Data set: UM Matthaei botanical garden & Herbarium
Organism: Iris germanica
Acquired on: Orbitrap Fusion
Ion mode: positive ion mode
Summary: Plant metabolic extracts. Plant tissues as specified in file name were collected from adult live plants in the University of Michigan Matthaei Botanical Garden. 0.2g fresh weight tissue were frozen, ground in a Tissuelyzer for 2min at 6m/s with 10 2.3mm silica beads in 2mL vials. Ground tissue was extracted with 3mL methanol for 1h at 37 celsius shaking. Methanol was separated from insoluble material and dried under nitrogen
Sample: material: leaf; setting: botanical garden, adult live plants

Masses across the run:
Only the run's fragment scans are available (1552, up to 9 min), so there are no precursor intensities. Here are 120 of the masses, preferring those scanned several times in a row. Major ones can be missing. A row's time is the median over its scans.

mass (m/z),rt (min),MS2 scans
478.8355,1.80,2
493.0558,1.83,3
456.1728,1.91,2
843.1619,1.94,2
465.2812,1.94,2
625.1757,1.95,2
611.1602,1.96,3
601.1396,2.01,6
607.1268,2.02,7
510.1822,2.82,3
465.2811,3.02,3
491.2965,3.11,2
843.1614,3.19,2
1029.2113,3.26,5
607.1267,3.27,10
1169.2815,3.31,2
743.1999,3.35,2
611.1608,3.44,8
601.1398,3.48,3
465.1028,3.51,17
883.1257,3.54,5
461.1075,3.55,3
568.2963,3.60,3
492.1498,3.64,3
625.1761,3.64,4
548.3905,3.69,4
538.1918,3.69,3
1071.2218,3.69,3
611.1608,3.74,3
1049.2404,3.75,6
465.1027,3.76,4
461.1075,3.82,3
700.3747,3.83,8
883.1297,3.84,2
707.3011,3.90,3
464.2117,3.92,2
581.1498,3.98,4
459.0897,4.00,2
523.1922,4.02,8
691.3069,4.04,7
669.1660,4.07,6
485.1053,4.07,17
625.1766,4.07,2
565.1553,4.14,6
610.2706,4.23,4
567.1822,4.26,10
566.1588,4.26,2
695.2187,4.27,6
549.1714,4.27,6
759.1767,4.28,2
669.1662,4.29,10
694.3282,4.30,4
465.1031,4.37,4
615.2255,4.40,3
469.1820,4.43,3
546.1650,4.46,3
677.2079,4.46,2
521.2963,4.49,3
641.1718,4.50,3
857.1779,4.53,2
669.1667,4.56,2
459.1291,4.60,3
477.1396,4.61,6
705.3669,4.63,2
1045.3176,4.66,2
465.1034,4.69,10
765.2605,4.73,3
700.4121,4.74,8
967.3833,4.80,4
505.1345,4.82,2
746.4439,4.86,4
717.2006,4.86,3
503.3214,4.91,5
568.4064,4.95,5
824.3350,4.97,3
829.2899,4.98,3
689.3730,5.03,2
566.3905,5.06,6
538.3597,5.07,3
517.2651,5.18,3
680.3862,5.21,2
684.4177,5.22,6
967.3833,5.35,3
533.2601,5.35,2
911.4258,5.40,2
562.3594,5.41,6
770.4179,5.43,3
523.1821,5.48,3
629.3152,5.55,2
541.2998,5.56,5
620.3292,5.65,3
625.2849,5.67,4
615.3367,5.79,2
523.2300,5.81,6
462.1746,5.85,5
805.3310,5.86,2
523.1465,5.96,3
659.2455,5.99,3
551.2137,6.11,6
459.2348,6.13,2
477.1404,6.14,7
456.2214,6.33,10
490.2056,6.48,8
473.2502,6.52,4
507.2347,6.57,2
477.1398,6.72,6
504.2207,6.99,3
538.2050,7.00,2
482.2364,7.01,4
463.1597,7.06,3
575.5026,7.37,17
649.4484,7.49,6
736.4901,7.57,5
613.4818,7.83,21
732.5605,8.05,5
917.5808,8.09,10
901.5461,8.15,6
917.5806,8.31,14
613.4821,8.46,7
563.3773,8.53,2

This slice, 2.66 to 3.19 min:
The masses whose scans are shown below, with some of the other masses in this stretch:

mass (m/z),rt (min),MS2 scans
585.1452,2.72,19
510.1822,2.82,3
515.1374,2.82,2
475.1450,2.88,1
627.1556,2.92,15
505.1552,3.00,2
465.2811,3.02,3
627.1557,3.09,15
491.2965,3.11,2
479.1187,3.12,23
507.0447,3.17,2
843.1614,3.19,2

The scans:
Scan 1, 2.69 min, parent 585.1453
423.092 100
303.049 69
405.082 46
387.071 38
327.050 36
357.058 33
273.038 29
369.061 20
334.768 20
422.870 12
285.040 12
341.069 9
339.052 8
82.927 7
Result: C25H29O16+; most likely C25H28O16 as [M+H]+. No structure assigned. Confidence 0.97. Class: Benzopyrans.
Peaks: 273.038 C14H9O6+; 285.040 C15H9O6+; 303.049 C15H11O7+; 327.050 C17H11O7+; 387.071 C19H15O9+; 405.082 C19H17O10+; 423.092 C19H19O11+
Candidates for C25H28O16 [M+H]+, with the chance of each: Neomangiferin, O=c1c2cc(OC3OC(CO)C(O)C(O)C3O)c(O)cc2oc2cc(O)c(C3OC(CO)C(O)C(O)C3O)c(O)c12 14%; O=c1c2cc(O)c(OC3OC(CO)C(O)C(O)C3O)cc2oc2cc(O)c(C3OC(CO)C(O)C(O)C3O)c(O)c12 6%; something else 80%

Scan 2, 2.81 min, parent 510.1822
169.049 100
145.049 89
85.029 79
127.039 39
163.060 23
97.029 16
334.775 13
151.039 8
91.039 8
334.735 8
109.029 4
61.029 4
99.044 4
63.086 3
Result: Level 3: related to the [M+NH4]+ ion of Orcinol gentiobioside, Cc1cc(O)cc(OC2OC(COC3OC(CO)C(O)C(O)C3O)C(O)C(O)C2O)c1, with +CO2 (+43.9898 Da). Likely C20H28O14, observed as [M+NH4]+. Likely change: a carboxyl group added. The link is tentative.
Peaks: 61.029 C2H5O2+; 85.029 C4H5O2+; 97.029 C5H5O2+; 109.029 C6H5O2+; 127.039 C6H7O3+; 145.049 C6H9O4+; 151.039 C8H7O3+; 163.060 C6H11O5+; 169.049 C8H9O4+

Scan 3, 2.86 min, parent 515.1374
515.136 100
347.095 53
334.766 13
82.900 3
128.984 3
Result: Appears at about the same time as scan 2, and the two masses fit one molecule, C20H28O14, as [M+NH4]+ there and [M+Na]+ here. The ion is then C20H28NaO14+.
Peaks: 347.095 C12H20NaO10+; 515.136 C20H28NaO14+ (precursor)

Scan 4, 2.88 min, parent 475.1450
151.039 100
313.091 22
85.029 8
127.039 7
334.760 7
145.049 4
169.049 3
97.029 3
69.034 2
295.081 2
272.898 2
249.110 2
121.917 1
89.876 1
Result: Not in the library, but it fragments like Linocinamarin (O=c1c(OC2OC(CO)C(O)C(O)C2O)c(-c2ccc(O)cc2)oc2c(OC3OC(CO)C(O)C(O)C3O)c(O)cc(O)c12) offset by -152.0110 = -C7H4O4. So [M+H]+ of C20H26O13. The scaffold is a hypothesis.
Peaks: 69.034 C4H5O+; 85.029 C4H5O2+; 97.029 C5H5O2+; 127.039 C6H7O3+; 145.049 C6H9O4+; 151.039 C8H7O3+; 313.091 C14H17O8+

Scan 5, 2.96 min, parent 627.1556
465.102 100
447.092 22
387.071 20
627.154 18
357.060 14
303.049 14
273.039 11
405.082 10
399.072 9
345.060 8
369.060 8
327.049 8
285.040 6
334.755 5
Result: C27H31O17+; most likely C27H30O17 as [M+H]+. No structure assigned. Confidence 0.99.
Peaks: 273.039 C14H9O6+; 285.040 C15H9O6+; 303.049 C15H11O7+; 327.049 C17H11O7+; 345.060 C17H13O8+; 357.060 C18H13O8+; 369.060 C19H13O8+; 387.071 C19H15O9+; 399.072 C20H15O9+; 405.082 C19H17O10+; 447.092 C21H19O11+; 465.102 C21H21O12+; 627.154 C27H31O17+ (precursor)

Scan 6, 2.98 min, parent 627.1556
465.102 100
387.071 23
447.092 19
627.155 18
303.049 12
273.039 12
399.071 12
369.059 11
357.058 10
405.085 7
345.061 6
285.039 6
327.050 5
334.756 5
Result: C27H31O17+; most likely C27H30O17 as [M+H]+. No structure assigned. Confidence 0.99.
Peaks: 273.039 C14H9O6+; 285.039 C15H9O6+; 303.049 C15H11O7+; 327.050 C17H11O7+; 345.061 C17H13O8+; 369.059 C19H13O8+; 387.071 C19H15O9+; 399.071 C20H15O9+; 447.092 C21H19O11+; 465.102 C21H21O12+; 627.155 C27H31O17+ (precursor)

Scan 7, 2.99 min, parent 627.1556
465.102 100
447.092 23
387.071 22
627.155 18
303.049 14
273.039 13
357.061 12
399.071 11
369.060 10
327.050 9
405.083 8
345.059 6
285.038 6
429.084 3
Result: C27H31O17+; most likely C27H30O17 as [M+H]+. No structure assigned. Confidence 0.99.
Peaks: 273.039 C14H9O6+; 303.049 C15H11O7+; 327.050 C17H11O7+; 357.061 C18H13O8+; 369.060 C19H13O8+; 387.071 C19H15O9+; 399.071 C20H15O9+; 405.083 C19H17O10+; 447.092 C21H19O11+; 465.102 C21H21O12+; 627.155 C27H31O17+ (precursor)

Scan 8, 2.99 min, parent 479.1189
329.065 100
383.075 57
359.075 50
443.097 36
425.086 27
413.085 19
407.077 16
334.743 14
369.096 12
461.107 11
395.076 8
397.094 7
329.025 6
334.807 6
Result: Composition C22H23O12+; not identified further. Confidence 1.00.
Peaks: 329.065 C17H13O7+; 359.075 C18H15O8+; 369.096 C20H17O7+; 383.075 C20H15O8+; 395.076 C21H15O8+; 397.094 C21H17O8+; 407.077 C22H15O8+; 413.085 C21H17O9+; 425.086 C22H17O9+ (3 H2O lost); 443.097 C22H19O10+ (2 H2O lost); 461.107 C22H21O11+ (H2O lost)

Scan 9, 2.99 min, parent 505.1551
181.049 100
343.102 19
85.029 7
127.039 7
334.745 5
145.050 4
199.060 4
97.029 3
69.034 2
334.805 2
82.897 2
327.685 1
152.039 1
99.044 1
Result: Best ion formula, uncertain: C21H29O14+. Confidence 0.78.
Peaks: 85.029 C4H5O2+; 127.039 C6H7O3+; 181.049 C9H9O4+; 343.102 C15H19O9+

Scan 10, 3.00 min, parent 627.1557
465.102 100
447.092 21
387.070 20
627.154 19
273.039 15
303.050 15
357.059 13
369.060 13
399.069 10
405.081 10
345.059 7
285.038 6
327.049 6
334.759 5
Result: C27H31O17+; most likely C27H30O17 as [M+H]+. No structure assigned. Confidence 0.99.
Peaks: 273.039 C14H9O6+; 285.038 C15H9O6+; 303.050 C15H11O7+; 327.049 C17H11O7+; 369.060 C19H13O8+; 387.070 C19H15O9+; 399.069 C20H15O9+; 405.081 C19H17O10+; 447.092 C21H19O11+; 465.102 C21H21O12+; 627.154 C27H31O17+ (precursor)

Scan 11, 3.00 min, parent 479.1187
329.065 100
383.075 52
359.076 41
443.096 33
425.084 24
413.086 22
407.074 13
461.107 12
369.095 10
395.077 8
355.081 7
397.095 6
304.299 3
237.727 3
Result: Composition C22H23O12+; not identified further. Confidence 1.00.
Peaks: 329.065 C17H13O7+; 355.081 C19H15O7+; 359.076 C18H15O8+; 383.075 C20H15O8+; 395.077 C21H15O8+; 413.086 C21H17O9+; 443.096 C22H19O10+ (2 H2O lost); 461.107 C22H21O11+ (H2O lost)

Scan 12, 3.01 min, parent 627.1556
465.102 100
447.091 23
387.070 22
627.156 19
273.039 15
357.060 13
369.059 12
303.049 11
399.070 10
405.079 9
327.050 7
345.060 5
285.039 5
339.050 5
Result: C27H31O17+; most likely C27H30O17 as [M+H]+. No structure assigned. Confidence 0.99.
Peaks: 273.039 C14H9O6+; 285.039 C15H9O6+; 303.049 C15H11O7+; 327.050 C17H11O7+; 339.050 C18H11O7+; 345.060 C17H13O8+; 357.060 C18H13O8+; 387.070 C19H15O9+; 399.070 C20H15O9+; 447.091 C21H19O11+; 465.102 C21H21O12+; 627.156 C27H31O17+ (precursor)

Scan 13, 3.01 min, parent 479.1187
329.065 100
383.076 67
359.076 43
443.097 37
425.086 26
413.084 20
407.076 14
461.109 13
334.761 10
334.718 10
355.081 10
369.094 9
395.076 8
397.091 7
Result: Composition C22H23O12+; not identified further. Confidence 1.00.
Peaks: 329.065 C17H13O7+; 355.081 C19H15O7+; 359.076 C18H15O8+; 383.076 C20H15O8+; 395.076 C21H15O8+; 397.091 C21H17O8+; 407.076 C22H15O8+; 425.086 C22H17O9+ (3 H2O lost); 443.097 C22H19O10+ (2 H2O lost); 461.109 C22H21O11+ (H2O lost)

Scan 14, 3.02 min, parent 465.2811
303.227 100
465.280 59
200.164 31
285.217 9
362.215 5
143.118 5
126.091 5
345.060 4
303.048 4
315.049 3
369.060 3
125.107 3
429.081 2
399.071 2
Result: Formula candidates: C21H41N2O9+ 0.33. Neutral losses: C6H10O5 to 303.227.

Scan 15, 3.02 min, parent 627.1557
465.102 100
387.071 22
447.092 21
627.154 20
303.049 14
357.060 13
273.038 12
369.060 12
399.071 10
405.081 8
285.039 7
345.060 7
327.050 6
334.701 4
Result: C27H31O17+; most likely C27H30O17 as [M+H]+. No structure assigned. Confidence 0.99. Class: Benzopyrans.
Peaks: 273.038 C14H9O6+; 285.039 C15H9O6+; 303.049 C15H11O7+; 327.050 C17H11O7+; 345.060 C17H13O8+; 357.060 C18H13O8+; 369.060 C19H13O8+; 387.071 C19H15O9+; 399.071 C20H15O9+; 405.081 C19H17O10+; 447.092 C21H19O11+; 465.102 C21H21O12+; 627.154 C27H31O17+ (precursor)

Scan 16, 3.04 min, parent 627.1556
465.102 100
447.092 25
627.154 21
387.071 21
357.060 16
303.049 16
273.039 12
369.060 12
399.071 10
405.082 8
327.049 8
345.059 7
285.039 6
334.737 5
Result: C27H31O17+; most likely C27H30O17 as [M+H]+. No structure assigned. Confidence 0.99.
Peaks: 273.039 C14H9O6+; 285.039 C15H9O6+; 303.049 C15H11O7+; 327.049 C17H11O7+; 357.060 C18H13O8+; 369.060 C19H13O8+; 387.071 C19H15O9+; 399.071 C20H15O9+; 405.082 C19H17O10+; 447.092 C21H19O11+; 465.102 C21H21O12+; 627.154 C27H31O17+ (precursor)

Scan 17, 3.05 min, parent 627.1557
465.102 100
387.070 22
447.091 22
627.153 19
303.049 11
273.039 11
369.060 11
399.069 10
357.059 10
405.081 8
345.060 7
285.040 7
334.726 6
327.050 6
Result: C27H31O17+; most likely C27H30O17 as [M+H]+. No structure assigned. Confidence 0.99.
Peaks: 273.039 C14H9O6+; 285.040 C15H9O6+; 303.049 C15H11O7+; 327.050 C17H11O7+; 345.060 C17H13O8+; 357.059 C18H13O8+; 369.060 C19H13O8+; 387.070 C19H15O9+; 399.069 C20H15O9+; 405.081 C19H17O10+; 447.091 C21H19O11+; 465.102 C21H21O12+; 627.153 C27H31O17+ (precursor)

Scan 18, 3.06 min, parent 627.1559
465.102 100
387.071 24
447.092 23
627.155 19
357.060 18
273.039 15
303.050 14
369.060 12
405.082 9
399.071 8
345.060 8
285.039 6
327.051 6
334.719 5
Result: C27H31O17+; most likely C27H30O17 as [M+H]+. No structure assigned. Confidence 0.99. Class: Benzopyrans.
Peaks: 273.039 C14H9O6+; 285.039 C15H9O6+; 303.050 C15H11O7+; 327.051 C17H11O7+; 345.060 C17H13O8+; 357.060 C18H13O8+; 369.060 C19H13O8+; 387.071 C19H15O9+; 399.071 C20H15O9+; 405.082 C19H17O10+; 447.092 C21H19O11+; 465.102 C21H21O12+; 627.155 C27H31O17+ (precursor)

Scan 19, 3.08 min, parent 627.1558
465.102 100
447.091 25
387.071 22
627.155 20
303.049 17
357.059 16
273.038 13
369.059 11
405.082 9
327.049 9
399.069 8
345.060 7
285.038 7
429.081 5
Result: C27H31O17+; most likely C27H30O17 as [M+H]+. No structure assigned. Confidence 0.99. Class: Benzopyrans.
Peaks: 273.038 C14H9O6+; 285.038 C15H9O6+; 303.049 C15H11O7+; 327.049 C17H11O7+; 345.060 C17H13O8+; 357.059 C18H13O8+; 369.059 C19H13O8+; 387.071 C19H15O9+; 405.082 C19H17O10+; 429.081 C21H17O10+; 447.091 C21H19O11+; 465.102 C21H21O12+; 627.155 C27H31O17+ (precursor)

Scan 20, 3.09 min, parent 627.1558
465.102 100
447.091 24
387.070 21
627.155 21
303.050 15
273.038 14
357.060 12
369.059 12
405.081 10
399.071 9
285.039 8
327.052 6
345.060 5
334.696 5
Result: C27H31O17+; most likely C27H30O17 as [M+H]+. No structure assigned. Confidence 0.99.
Peaks: 273.038 C14H9O6+; 285.039 C15H9O6+; 303.050 C15H11O7+; 327.052 C17H11O7+; 345.060 C17H13O8+; 357.060 C18H13O8+; 369.059 C19H13O8+; 387.070 C19H15O9+; 399.071 C20H15O9+; 405.081 C19H17O10+; 447.091 C21H19O11+; 465.102 C21H21O12+; 627.155 C27H31O17+ (precursor)

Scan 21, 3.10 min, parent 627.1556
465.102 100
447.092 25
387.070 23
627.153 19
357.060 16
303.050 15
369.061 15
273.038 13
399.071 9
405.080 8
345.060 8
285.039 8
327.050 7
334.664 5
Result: C27H31O17+; most likely C27H30O17 as [M+H]+. No structure assigned. Confidence 0.99.
Peaks: 273.038 C14H9O6+; 285.039 C15H9O6+; 303.050 C15H11O7+; 327.050 C17H11O7+; 345.060 C17H13O8+; 357.060 C18H13O8+; 369.061 C19H13O8+; 387.070 C19H15O9+; 399.071 C20H15O9+; 447.092 C21H19O11+; 465.102 C21H21O12+; 627.153 C27H31O17+ (precursor)

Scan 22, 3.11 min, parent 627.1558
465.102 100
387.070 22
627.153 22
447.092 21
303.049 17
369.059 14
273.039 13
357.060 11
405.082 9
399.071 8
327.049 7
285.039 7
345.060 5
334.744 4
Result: C27H31O17+; most likely C27H30O17 as [M+H]+. No structure assigned. Confidence 0.99. Class: Benzopyrans.
Peaks: 273.039 C14H9O6+; 285.039 C15H9O6+; 303.049 C15H11O7+; 327.049 C17H11O7+; 345.060 C17H13O8+; 357.060 C18H13O8+; 387.070 C19H15O9+; 399.071 C20H15O9+; 405.082 C19H17O10+; 447.092 C21H19O11+; 465.102 C21H21O12+; 627.153 C27H31O17+ (precursor)

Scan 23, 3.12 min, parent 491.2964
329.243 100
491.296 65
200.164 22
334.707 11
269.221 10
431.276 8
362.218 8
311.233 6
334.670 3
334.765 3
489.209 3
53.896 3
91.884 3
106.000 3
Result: C23H43N2O9+; most likely C23H42N2O9 as [M+H]+. No structure assigned. Confidence 0.76.
Peaks: 200.164 C11H22NO2+; 311.233 C17H31N2O3+; 329.243 C17H33N2O4+; 362.218 C17H32NO7+; 431.276 C21H39N2O7+ (C2H4O2 lost); 491.296 C23H43N2O9+ (precursor)

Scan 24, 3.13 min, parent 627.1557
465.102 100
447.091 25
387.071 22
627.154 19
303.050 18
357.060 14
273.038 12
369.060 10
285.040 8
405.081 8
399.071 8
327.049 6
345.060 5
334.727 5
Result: C27H31O17+; most likely C27H30O17 as [M+H]+. No structure assigned. Confidence 0.99. Class: Benzopyrans.
Peaks: 273.038 C14H9O6+; 285.040 C15H9O6+; 303.050 C15H11O7+; 327.049 C17H11O7+; 345.060 C17H13O8+; 357.060 C18H13O8+; 369.060 C19H13O8+; 387.071 C19H15O9+; 399.071 C20H15O9+; 405.081 C19H17O10+; 447.091 C21H19O11+; 465.102 C21H21O12+; 627.154 C27H31O17+ (precursor)

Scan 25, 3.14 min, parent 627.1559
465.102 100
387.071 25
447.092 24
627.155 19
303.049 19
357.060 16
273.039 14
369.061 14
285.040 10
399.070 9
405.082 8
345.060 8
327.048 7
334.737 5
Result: C27H31O17+; most likely C27H30O17 as [M+H]+. No structure assigned. Confidence 0.99.
Peaks: 273.039 C14H9O6+; 285.040 C15H9O6+; 303.049 C15H11O7+; 345.060 C17H13O8+; 357.060 C18H13O8+; 369.061 C19H13O8+; 387.071 C19H15O9+; 399.070 C20H15O9+; 405.082 C19H17O10+; 447.092 C21H19O11+; 465.102 C21H21O12+; 627.155 C27H31O17+ (precursor)

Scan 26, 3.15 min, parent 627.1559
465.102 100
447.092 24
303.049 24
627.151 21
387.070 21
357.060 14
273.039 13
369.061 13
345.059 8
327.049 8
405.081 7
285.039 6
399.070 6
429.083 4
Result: C27H31O17+; most likely C27H30O17 as [M+H]+. No structure assigned. Confidence 0.99.
Peaks: 273.039 C14H9O6+; 285.039 C15H9O6+; 303.049 C15H11O7+; 327.049 C17H11O7+; 345.059 C17H13O8+; 357.060 C18H13O8+; 369.061 C19H13O8+; 387.070 C19H15O9+; 399.070 C20H15O9+; 405.081 C19H17O10+; 447.092 C21H19O11+; 465.102 C21H21O12+; 627.151 C27H31O17+ (precursor)

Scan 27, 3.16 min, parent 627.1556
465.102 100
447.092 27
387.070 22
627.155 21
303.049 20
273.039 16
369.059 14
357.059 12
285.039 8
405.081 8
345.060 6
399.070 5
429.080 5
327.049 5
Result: C27H31O17+; most likely C27H30O17 as [M+H]+. No structure assigned. Confidence 0.99.
Peaks: 273.039 C14H9O6+; 285.039 C15H9O6+; 303.049 C15H11O7+; 327.049 C17H11O7+; 345.060 C17H13O8+; 357.059 C18H13O8+; 387.070 C19H15O9+; 399.070 C20H15O9+; 405.081 C19H17O10+; 429.080 C21H17O10+; 447.092 C21H19O11+; 465.102 C21H21O12+; 627.155 C27H31O17+ (precursor)

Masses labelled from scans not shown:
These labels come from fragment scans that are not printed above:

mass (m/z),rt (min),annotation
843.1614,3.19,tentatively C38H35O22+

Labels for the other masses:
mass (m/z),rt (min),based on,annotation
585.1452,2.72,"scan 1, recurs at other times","probably C25H28O16 [M+H]+ (perhaps background, or a peak's tail)"
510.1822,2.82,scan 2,probably C20H28O14 [M+NH4]+
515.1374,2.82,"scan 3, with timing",probably [M+Na]+ of the molecule that gives 510.1822 (C20H28O14)
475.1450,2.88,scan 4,probably C20H26O13 [M+H]+
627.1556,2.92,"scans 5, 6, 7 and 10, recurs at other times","probably C27H30O17 [M+H]+ (perhaps background, or a peak's tail)"
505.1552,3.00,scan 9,tentatively C21H29O14+
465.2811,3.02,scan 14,no label
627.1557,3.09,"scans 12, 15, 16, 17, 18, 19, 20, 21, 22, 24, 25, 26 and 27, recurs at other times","probably C27H30O17 [M+H]+ (perhaps background, or a peak's tail)"
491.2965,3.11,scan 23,probably C23H42N2O9 [M+H]+
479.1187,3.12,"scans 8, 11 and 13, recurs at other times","C22H23O12+ (perhaps background, or a peak's tail)"
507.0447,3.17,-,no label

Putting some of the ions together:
- At 2.82 min, 2 masses probably come from one molecule, C20H28O14: 510.1822 [M+NH4]+ and 515.1374 [M+Na]+.